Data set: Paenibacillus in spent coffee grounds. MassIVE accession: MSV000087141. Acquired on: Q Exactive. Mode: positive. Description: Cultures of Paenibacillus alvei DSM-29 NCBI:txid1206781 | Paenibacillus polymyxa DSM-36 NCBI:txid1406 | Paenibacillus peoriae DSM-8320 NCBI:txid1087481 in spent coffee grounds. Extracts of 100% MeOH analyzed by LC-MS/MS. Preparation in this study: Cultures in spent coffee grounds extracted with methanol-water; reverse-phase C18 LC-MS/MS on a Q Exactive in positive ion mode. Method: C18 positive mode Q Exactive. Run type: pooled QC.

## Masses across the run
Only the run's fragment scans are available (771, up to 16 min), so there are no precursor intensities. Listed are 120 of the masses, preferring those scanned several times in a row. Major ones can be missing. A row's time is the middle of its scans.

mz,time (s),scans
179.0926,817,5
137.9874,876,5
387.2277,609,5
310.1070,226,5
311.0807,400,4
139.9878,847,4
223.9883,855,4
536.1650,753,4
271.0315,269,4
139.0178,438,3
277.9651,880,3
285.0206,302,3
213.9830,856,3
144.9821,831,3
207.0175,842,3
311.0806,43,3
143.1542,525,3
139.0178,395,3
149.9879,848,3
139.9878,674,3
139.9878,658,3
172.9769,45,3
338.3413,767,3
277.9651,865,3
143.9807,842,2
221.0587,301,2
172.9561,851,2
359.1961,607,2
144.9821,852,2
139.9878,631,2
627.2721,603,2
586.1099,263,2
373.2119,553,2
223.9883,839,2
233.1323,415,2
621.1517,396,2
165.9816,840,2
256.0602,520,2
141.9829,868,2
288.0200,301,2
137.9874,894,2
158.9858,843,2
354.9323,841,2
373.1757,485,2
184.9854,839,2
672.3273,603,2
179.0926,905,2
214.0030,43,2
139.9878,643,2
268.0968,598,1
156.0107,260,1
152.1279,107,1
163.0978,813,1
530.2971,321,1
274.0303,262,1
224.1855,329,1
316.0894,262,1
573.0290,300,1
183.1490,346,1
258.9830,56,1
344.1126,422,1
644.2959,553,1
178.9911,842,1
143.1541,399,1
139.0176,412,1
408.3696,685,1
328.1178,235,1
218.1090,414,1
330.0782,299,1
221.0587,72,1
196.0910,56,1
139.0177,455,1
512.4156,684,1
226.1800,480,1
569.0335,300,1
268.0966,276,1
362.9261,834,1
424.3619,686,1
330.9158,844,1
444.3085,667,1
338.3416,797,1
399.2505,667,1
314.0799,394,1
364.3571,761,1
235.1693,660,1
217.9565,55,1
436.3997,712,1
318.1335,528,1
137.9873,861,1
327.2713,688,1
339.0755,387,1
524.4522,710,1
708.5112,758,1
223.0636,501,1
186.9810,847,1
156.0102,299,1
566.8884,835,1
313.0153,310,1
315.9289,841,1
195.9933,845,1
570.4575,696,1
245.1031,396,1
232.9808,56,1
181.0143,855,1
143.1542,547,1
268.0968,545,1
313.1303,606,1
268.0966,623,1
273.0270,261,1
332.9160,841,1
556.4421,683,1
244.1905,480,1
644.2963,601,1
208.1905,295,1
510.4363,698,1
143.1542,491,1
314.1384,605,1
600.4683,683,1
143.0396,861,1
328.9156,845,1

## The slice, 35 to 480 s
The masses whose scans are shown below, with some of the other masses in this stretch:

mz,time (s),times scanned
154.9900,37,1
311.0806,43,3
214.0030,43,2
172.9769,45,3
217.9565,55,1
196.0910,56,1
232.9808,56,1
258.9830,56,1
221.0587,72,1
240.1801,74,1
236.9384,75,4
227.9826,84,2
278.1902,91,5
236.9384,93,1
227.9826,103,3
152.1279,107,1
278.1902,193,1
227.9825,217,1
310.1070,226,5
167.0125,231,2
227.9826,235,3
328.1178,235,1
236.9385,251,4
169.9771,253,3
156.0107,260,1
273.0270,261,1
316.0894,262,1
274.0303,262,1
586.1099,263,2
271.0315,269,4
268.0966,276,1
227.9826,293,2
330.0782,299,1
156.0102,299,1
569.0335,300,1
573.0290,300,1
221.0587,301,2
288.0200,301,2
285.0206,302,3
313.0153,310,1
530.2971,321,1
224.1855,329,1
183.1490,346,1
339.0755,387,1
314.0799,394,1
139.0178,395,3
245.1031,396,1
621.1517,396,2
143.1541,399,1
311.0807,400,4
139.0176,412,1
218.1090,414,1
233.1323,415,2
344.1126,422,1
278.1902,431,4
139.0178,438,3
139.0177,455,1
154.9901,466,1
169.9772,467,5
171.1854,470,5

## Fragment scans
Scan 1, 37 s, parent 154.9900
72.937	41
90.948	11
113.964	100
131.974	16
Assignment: Likely inorganic or metal-containing ion.

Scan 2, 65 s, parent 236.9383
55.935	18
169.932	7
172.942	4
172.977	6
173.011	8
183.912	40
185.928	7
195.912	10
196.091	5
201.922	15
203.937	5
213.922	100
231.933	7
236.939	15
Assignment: Likely inorganic or metal-containing ion.

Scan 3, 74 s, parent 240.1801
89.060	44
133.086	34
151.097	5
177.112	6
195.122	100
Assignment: Fragments: 195.122 C8H19O5+, 177.112 C8H17O4+, 89.060 C4H9O2+. [M+NH4]+ of C10H22O5, probably 3,6,9,12-Tetraoxatetradecan-1-ol, CCOCCOCCOCCOCCO. Likely class: Organooxygen compounds.
Structure candidates for C10H22O5 [M+NH4]+, most likely first:
  3,6,9,12-Tetraoxatetradecan-1-ol, CCOCCOCCOCCOCCO (73%)
  not listed (27%)

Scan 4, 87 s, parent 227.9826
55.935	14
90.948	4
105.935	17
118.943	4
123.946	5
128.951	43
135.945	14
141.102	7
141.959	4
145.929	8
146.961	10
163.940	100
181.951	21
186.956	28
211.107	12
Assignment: Likely inorganic or metal-containing ion.

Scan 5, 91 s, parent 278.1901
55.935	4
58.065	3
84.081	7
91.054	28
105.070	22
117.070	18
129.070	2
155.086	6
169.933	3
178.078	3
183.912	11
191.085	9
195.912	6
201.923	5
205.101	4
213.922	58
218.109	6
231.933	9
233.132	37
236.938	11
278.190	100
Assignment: Fragments: 233.132 C18H17+, 191.085 C15H11+, 117.070 C9H9+, 105.070 C8H9+, 91.054 C7H7+, 84.081 C5H10N+. Composition C20H24N+; not identified further. Likely class: Dibenzocycloheptenes.

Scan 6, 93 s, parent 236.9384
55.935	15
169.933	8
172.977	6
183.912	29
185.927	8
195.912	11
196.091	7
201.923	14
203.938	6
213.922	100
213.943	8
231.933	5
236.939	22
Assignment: Likely inorganic or metal-containing ion.

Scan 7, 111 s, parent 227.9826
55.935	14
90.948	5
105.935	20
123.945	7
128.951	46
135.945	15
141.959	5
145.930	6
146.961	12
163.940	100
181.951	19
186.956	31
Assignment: Likely inorganic or metal-containing ion.

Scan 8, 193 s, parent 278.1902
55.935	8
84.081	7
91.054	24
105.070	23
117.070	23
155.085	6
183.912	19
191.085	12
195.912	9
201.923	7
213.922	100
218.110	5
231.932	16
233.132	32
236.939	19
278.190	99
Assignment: Fragment formulas: 233.132 C18H17+, 117.070 C9H9+, 105.070 C8H9+, 91.054 C7H7+. Composition C20H24N+; not identified further.

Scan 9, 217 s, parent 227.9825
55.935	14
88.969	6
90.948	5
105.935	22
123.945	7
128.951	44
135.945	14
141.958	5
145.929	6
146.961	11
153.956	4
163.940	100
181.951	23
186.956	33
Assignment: Likely inorganic or metal-containing ion.

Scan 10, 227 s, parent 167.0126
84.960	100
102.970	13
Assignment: Likely inorganic or metal-containing ion.

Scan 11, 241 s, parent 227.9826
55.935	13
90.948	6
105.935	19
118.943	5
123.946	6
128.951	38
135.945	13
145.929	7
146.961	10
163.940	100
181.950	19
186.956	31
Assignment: Likely inorganic or metal-containing ion.

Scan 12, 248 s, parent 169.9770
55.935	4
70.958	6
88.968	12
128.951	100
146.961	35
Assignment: Likely inorganic or metal-containing ion.

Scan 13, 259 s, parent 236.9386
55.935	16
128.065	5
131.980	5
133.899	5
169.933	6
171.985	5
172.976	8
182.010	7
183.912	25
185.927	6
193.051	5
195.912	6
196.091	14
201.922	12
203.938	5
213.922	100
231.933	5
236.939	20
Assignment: Likely inorganic or metal-containing ion.

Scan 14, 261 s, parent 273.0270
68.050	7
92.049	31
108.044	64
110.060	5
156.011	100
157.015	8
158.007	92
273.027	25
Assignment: Not annotated.

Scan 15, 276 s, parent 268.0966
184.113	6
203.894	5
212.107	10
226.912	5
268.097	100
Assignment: Fragments: 212.107 C14H14NO+, 184.113 C13H14N+. Composition C16H14NO3+; not identified further.

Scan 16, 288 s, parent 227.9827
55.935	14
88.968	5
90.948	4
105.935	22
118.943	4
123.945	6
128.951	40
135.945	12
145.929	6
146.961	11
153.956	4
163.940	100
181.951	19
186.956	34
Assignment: Likely inorganic or metal-containing ion.

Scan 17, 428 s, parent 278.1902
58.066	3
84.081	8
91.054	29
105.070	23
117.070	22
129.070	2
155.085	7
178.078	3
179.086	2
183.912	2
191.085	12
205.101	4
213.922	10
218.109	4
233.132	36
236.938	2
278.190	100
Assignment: Neutral losses: C2H7N (dimethylamine or ethylamine) to 233.132. Marker ions: 91.054 benzyl/tropylium. [M+H]+ of Amitriptyline (C20H23N); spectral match. CN(C)CCC=C1c2ccccc2CCc2ccccc21. Class: Benzenoids / Dibenzocycloheptenes.

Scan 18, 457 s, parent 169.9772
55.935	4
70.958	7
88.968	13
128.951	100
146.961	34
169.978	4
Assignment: Likely inorganic or metal-containing ion.

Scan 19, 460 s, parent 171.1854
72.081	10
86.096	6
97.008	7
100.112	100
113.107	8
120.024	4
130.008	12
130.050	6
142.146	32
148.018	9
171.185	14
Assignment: Fragment formulas: 100.112 C6H14N+, 72.081 C4H10N+. Ion C10H23N2+, likely [M+H]+ of C10H22N2; structure open.

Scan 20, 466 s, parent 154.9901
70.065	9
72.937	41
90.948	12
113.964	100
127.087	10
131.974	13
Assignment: Likely inorganic or metal-containing ion.

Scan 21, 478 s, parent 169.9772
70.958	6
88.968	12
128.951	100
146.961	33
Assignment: Likely inorganic or metal-containing ion.

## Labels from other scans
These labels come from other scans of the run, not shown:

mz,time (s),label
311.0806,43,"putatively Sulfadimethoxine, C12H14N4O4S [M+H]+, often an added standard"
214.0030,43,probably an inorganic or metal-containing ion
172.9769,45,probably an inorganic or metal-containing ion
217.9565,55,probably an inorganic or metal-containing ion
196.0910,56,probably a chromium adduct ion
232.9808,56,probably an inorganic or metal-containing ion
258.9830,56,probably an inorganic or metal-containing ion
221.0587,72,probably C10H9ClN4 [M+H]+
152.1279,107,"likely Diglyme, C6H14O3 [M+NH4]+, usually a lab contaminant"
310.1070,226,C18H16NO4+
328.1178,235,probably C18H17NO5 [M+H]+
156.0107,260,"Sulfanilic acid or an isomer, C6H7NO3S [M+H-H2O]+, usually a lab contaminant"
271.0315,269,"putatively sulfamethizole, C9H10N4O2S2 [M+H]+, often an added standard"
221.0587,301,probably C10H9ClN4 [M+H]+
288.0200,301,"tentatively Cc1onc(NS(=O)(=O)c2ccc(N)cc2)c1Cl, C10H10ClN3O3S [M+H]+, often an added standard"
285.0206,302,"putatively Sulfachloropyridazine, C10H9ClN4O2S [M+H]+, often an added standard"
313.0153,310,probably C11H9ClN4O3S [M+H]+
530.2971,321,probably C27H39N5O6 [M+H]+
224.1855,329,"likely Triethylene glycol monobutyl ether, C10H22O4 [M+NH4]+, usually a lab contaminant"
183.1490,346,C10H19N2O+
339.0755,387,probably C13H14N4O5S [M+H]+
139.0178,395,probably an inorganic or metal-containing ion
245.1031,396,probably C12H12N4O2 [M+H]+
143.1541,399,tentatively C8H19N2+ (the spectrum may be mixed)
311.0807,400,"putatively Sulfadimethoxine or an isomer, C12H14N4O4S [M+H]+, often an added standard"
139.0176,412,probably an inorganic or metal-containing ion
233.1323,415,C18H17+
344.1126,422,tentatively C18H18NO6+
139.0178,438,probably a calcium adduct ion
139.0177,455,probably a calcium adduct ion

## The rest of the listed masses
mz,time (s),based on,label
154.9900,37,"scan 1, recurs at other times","probably an inorganic or metal-containing ion (perhaps background, or a peak's tail)"
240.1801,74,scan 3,"likely 3,6,9,12-Tetraoxatetradecan-1-ol, C10H22O5 [M+NH4]+, usually a lab contaminant"
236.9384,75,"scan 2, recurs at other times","probably an inorganic or metal-containing ion (perhaps background, or a peak's tail)"
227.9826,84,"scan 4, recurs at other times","probably an inorganic or metal-containing ion (perhaps background, or a peak's tail)"
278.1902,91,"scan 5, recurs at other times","C20H24N+ (perhaps background, or a peak's tail)"
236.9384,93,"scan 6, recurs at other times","probably an inorganic or metal-containing ion (perhaps background, or a peak's tail)"
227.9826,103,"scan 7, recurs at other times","probably an inorganic or metal-containing ion (perhaps background, or a peak's tail)"
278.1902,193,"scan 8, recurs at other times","probably C20H24N+ (perhaps background, or a peak's tail)"
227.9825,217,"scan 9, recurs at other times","probably an inorganic or metal-containing ion (perhaps background, or a peak's tail)"
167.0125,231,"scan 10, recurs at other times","probably an inorganic or metal-containing ion (perhaps background, or a peak's tail)"
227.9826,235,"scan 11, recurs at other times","probably an inorganic or metal-containing ion (perhaps background, or a peak's tail)"
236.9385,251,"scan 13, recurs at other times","probably an inorganic or metal-containing ion (perhaps background, or a peak's tail)"
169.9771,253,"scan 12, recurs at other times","probably an inorganic or metal-containing ion (perhaps background, or a peak's tail)"
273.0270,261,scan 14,unassigned
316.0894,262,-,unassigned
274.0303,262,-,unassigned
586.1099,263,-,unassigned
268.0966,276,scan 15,C16H14NO3+
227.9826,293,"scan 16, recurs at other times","probably an inorganic or metal-containing ion (perhaps background, or a peak's tail)"
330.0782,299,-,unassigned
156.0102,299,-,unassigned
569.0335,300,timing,"probably [2M+H]+ of the molecule that gives 285.0206 (putatively Sulfachloropyridazine), often an added standard"
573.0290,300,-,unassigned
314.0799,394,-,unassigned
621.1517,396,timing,"probably [2M+H]+ of the molecule that gives 311.0807 (putatively Sulfadimethoxine or an isomer), often an added standard"
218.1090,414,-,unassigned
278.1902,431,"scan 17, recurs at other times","putatively Amitriptyline, C20H23N [M+H]+ (perhaps background, or a peak's tail)"
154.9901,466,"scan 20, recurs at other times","probably an inorganic or metal-containing ion (perhaps background, or a peak's tail)"
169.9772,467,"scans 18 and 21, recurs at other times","probably an inorganic or metal-containing ion (perhaps background, or a peak's tail)"
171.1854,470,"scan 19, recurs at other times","probably C10H22N2 [M+H]+ (perhaps background, or a peak's tail)"

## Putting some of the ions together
- At 302 s, 2 masses probably come from one molecule, putatively Sulfachloropyridazine (C10H9ClN4O2S), often an added standard: 285.0206 [M+H]+ and 569.0335 [2M+H]+.
- At 400 s, 2 masses probably come from one molecule, putatively Sulfadimethoxine or an isomer (C12H14N4O4S), often an added standard: 311.0807 [M+H]+ and 621.1517 [2M+H]+.